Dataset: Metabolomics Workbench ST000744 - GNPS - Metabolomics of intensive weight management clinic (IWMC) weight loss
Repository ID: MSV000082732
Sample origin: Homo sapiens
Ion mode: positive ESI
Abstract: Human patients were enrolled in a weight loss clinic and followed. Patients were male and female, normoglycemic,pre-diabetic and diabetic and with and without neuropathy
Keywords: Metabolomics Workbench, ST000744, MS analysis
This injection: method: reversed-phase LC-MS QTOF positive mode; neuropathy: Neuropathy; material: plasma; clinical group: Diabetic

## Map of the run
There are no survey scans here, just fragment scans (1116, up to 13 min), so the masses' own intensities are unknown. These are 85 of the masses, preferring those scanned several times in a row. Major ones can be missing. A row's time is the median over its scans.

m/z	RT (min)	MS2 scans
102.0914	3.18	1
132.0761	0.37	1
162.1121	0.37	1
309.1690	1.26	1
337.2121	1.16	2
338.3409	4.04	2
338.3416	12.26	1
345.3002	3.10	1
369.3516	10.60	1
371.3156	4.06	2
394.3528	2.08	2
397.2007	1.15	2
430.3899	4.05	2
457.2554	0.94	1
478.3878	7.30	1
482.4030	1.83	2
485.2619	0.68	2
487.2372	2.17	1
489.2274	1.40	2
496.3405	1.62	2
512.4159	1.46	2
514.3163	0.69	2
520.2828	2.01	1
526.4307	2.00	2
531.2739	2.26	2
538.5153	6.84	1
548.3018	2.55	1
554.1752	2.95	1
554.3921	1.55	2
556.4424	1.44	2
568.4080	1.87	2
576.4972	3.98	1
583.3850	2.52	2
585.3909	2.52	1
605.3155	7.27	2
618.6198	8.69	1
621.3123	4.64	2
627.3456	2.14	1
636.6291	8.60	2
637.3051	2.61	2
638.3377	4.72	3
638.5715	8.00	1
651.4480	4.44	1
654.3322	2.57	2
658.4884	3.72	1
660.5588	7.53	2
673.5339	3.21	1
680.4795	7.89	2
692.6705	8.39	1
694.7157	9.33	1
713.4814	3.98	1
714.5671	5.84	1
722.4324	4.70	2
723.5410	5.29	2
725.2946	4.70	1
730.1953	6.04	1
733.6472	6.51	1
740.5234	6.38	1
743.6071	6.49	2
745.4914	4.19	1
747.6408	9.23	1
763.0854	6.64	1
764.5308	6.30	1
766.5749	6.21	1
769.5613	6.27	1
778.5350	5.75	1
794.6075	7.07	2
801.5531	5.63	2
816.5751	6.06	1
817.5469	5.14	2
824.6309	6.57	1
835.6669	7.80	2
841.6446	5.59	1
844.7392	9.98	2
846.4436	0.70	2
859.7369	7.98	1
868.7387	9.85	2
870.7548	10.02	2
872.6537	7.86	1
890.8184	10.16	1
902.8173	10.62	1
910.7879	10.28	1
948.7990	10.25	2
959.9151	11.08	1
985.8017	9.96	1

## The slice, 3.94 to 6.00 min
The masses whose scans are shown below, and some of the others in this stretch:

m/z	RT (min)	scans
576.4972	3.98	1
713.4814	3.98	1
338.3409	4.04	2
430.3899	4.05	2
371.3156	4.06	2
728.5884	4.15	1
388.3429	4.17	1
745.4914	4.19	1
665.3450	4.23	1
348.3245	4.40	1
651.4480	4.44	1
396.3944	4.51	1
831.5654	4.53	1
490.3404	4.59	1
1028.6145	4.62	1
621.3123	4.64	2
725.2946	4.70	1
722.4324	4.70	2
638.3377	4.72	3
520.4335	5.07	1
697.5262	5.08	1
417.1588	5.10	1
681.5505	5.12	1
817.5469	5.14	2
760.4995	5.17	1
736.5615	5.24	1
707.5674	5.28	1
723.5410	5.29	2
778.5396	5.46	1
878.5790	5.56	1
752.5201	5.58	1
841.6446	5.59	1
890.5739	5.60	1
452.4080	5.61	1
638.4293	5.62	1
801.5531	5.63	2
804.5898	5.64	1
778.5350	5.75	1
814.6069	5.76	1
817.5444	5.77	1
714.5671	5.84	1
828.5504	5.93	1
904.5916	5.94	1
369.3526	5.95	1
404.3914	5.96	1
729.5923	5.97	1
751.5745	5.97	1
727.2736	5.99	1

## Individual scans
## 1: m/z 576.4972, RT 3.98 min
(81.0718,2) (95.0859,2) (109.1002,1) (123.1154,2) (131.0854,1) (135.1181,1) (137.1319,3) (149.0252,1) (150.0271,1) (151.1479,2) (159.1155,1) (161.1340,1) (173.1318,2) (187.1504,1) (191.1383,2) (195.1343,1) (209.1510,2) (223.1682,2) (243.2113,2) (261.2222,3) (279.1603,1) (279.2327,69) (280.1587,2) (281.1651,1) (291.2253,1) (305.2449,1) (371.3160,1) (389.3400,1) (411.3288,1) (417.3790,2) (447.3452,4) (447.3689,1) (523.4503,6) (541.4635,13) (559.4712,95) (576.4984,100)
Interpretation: C36H66NO4+; most likely C36H62O4 as [M+NH4]+. No structure assigned. (p = 0.98). Likely class: Fatty Acyls.
Fragment ions:
- 576.4984 C36H66NO4+ precursor
- 559.4712 C36H63O4+ (loss of NH3)
- 541.4635 C36H61O3+ (loss of H2O + NH3)
- 523.4503 C36H59O2+ (loss of 2 H2O + NH3)
- 447.3452 C28H47O4+
- 279.2327 C18H31O2+

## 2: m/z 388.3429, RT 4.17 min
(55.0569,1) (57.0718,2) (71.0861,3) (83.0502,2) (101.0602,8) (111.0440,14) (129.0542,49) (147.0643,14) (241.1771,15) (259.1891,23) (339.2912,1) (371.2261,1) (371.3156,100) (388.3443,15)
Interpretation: The ion is C22H46NO4+. (p = 1.00). Likely class: Fatty Acyls.
Fragment ions:
- 388.3443 C22H46NO4+ precursor
- 371.3156 C22H43O4+ (loss of NH3)
- 259.1891 C14H27O4+
- 147.0643 C6H11O4+
- 129.0542 C6H9O3+
- 111.0440 C6H7O2+
- 101.0602 C5H9O2+

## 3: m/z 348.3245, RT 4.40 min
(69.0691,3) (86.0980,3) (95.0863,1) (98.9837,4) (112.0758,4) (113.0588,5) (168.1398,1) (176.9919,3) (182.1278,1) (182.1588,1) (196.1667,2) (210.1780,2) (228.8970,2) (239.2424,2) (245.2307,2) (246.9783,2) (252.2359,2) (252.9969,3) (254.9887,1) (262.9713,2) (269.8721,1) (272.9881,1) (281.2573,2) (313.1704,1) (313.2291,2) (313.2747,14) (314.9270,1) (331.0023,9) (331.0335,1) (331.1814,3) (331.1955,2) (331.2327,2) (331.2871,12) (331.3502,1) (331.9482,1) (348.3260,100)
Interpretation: Best ion formula, uncertain: C23H42NO+.

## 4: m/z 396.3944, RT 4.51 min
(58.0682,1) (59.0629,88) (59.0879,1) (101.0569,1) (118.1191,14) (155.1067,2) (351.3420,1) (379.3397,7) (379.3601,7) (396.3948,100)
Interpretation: Best ion formula, uncertain: C24H50N3O+. Another ion of the same compound would help confirm this.

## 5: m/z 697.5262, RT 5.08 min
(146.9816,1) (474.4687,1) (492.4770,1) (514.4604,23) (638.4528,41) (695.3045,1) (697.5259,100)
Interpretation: Lipid SM 32:1;O2 (C37H75N2O6P, [M+Na]+); chains and positions are not fixed. (p = 0.96).
Fragment ions:
- 697.5259 C37H75N2NaO6P+ precursor
- 638.4528 C34H66NNaO6P+ (loss of C3H9N)

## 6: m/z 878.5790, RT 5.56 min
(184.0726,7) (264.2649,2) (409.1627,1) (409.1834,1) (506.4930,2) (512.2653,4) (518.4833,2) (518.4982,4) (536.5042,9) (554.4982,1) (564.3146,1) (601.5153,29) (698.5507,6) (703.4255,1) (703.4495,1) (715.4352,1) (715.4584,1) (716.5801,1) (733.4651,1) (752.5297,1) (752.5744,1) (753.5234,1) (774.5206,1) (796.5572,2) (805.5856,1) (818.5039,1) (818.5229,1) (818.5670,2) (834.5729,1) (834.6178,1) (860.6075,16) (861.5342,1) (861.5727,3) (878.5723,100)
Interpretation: The ion is C45H85NO13P+. (p = 0.92). Likely class: Glycerophospholipids.
Fragment ions:
- 878.5723 C45H85NO13P+ precursor
- 698.5507 C40H77NO6P+
- 601.5153 C39H69O4+
- 536.5042 C34H66NO3+
- 506.4930 C33H64NO2+
- 184.0726 C5H15NO4P+

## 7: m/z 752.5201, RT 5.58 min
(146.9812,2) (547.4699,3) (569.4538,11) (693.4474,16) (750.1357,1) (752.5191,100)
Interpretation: C40H76NNaO8P+; most likely C40H76NO8P as [M+Na]+. No structure assigned. (p = 0.98). Likely class: Glycerophospholipids.
Fragment ions:
- 752.5191 C40H76NNaO8P+ precursor
- 693.4474 C37H67NaO8P+ (loss of C3H9N)
- 146.9812 C2H5NaO4P+

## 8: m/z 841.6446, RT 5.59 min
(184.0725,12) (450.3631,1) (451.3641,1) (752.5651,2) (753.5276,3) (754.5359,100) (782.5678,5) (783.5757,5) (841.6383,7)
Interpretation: Best ion formula, uncertain: C47H90N2O8P+.
Fragment ions:
- 841.6383 C47H90N2O8P+ precursor
- 782.5678 C44H81NO8P+ (loss of C3H9N)
- 754.5359 C42H77NO8P+ (loss of C5H13N)
- 184.0725 C5H15NO4P+

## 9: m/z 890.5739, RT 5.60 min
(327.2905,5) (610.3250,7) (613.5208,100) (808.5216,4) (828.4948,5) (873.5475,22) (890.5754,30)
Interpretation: The ion is C46H85NO13P+. (p = 0.99). Likely class: Glycerophospholipids.
Fragment ions:
- 890.5754 C46H85NO13P+ precursor
- 873.5475 C46H82O13P+ (loss of NH3)
- 327.2905 C20H39O3+

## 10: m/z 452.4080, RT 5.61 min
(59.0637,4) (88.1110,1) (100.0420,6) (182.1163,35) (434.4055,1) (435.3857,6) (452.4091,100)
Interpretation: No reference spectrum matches. Tentative formulas, best first: C28H54NO3+, score 0.23.

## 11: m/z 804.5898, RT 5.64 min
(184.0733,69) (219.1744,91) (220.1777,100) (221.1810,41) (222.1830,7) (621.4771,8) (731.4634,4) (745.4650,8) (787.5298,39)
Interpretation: The ion is best explained as C47H83NO7P+.
Fragment ions:
- 219.1744 C15H23O+
- 184.0733 C5H15NO4P+

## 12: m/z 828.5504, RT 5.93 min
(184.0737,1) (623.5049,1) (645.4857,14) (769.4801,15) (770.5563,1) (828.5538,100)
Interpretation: C46H80NNaO8P+; most likely C46H80NO8P as [M+Na]+. No structure assigned. (p = 0.92). Likely class: Glycerophospholipids.
Fragment ions:
- 828.5538 C46H80NNaO8P+ precursor
- 769.4801 C43H71NaO8P+ (loss of C3H9N)

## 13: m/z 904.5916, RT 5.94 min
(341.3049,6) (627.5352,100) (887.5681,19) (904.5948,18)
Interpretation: C47H87NO13P+; most likely C47H83O13P as [M+NH4]+. No structure assigned. (p = 0.99). Likely class: Glycerophospholipids.
Fragment ions:
- 904.5948 C47H87NO13P+ precursor
- 887.5681 C47H84O13P+ (loss of NH3)
- 627.5352 C41H71O4+
- 341.3049 C21H41O3+

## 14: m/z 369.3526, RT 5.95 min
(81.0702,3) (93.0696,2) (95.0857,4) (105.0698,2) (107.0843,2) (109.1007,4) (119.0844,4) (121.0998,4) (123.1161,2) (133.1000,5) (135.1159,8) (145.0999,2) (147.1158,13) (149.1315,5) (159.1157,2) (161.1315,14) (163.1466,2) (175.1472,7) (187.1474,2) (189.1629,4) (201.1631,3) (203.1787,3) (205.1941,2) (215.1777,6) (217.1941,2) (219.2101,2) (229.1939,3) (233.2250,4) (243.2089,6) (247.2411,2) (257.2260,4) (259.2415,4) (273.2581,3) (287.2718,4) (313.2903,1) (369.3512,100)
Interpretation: The ion is C27H45+. (p = 1.00). Likely class: Steroids and steroid derivatives.
Fragment ions:
- 369.3512 C27H45+ precursor
- 313.2903 C23H37+ (loss of C4H8)
- 287.2718 C21H35+ (loss of C6H10)
- 273.2581 C20H33+ (loss of C7H12)
- 259.2415 C19H31+
- 257.2260 C19H29+
- 247.2411 C18H31+
- 243.2089 C18H27+
- 233.2250 C17H29+
- 229.1939 C17H25+
- 219.2101 C16H27+
- 217.1941 C16H25+
- 205.1941 C15H25+
- 203.1787 C15H23+
- 201.1631 C15H21+
- 189.1629 C14H21+
- 187.1474 C14H19+
- 175.1472 C13H19+
- 161.1315 C12H17+
- 159.1157 C12H15+
- 149.1315 C11H17+
- 147.1158 C11H15+
- 145.0999 C11H13+
- 135.1159 C10H15+
- 133.1000 C10H13+
- 123.1161 C9H15+
- 119.0844 C9H11+
- 109.1007 C8H13+
- 105.0698 C8H9+
- 95.0857 C7H11+
- 93.0696 C7H9+
- 81.0702 C6H9+

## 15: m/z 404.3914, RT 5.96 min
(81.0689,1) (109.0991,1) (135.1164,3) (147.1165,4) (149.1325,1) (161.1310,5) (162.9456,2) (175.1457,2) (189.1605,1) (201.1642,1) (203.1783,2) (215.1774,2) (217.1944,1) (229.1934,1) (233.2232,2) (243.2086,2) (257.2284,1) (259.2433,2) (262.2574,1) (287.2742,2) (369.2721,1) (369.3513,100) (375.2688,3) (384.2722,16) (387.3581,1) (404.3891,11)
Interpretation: The ion is C27H50NO+. (p = 0.98). Likely class: Steroids and steroid derivatives.
Fragment ions:
- 404.3891 C27H50NO+ precursor
- 369.3513 C27H45+ (loss of H2O + NH3)

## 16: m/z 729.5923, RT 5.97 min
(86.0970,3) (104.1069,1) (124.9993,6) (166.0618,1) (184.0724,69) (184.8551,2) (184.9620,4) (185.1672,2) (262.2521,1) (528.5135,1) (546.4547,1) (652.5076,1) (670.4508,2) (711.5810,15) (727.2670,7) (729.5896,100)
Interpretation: SM 36:2;O2, C41H81N2O6P, [M+H]+; sphingomyelin by its class-specific fragments.
Fragment ions:
- 729.5896 C41H82N2O6P+ precursor
- 711.5810 C41H80N2O5P+ (loss of H2O)
- 184.0724 C5H15NO4P+
- 124.9993 C2H6O4P+

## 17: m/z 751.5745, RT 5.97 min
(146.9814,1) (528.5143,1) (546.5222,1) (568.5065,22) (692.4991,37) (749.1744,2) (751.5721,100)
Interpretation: Comes out with scan 16, and together they fit one molecule, C41H81N2O6P, as [M+H]+ there and [M+Na]+ here. Lipid SM 36:2;O2 (C41H81N2O6P, [M+Na]+); chains and positions are not fixed. (p = 1.00).
Fragment ions:
- 751.5721 C41H81N2NaO6P+ precursor
- 692.4991 C38H72NNaO6P+ (loss of C3H9N)

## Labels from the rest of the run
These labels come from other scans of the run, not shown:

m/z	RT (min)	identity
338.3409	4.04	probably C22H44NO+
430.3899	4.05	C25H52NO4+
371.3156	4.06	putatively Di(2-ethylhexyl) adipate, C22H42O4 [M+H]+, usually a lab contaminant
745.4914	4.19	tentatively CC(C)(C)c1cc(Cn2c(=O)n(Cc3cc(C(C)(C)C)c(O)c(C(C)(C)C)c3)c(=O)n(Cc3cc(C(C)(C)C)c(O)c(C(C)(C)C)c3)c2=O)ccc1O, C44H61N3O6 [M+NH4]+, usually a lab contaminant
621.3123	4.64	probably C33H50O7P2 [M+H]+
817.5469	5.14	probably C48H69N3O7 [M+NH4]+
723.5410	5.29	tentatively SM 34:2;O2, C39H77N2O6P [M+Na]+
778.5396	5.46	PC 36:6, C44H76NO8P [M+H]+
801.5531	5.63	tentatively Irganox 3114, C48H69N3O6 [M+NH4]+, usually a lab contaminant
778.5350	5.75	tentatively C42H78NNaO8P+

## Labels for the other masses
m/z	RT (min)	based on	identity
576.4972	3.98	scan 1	probably C36H62O4 [M+NH4]+
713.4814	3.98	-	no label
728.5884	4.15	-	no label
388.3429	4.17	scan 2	C22H46NO4+
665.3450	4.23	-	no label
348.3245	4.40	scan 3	tentatively C23H42NO+
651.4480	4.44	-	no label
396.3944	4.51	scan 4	tentatively C24H50N3O+
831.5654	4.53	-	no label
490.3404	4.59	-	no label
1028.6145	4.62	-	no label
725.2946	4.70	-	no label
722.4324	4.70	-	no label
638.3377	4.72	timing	probably [M+NH4]+ of the molecule that gives 621.3123 (C33H50O7P2)
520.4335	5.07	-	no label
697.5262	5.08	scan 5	SM 32:1;O2, C37H75N2O6P [M+Na]+
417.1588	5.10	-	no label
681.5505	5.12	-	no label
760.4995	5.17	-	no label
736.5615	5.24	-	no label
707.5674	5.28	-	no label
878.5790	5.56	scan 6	C45H85NO13P+
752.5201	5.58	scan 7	probably C40H76NO8P [M+Na]+
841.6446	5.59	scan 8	tentatively C47H90N2O8P+
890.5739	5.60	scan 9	C46H85NO13P+
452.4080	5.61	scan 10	no label
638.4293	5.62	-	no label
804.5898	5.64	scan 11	C47H83NO7P+
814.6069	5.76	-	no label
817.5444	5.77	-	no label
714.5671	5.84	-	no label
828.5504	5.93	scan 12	probably C46H80NO8P [M+Na]+
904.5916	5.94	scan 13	probably C47H83O13P [M+NH4]+
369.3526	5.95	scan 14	C27H45+
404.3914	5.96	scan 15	C27H50NO+
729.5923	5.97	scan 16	SM 36:2;O2, C41H81N2O6P [M+H]+
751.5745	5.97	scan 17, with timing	probably [M+Na]+ of the molecule that gives 729.5923 (SM 36:2;O2)
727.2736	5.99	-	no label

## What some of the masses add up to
- At 4.64 min, 2 masses probably come from one molecule, C33H50O7P2: 621.3123 [M+H]+ and 638.3377 [M+NH4]+.
- At 5.97 min, 2 masses probably come from one molecule, SM 36:2;O2 (C41H81N2O6P): 729.5923 [M+H]+ and 751.5745 [M+Na]+.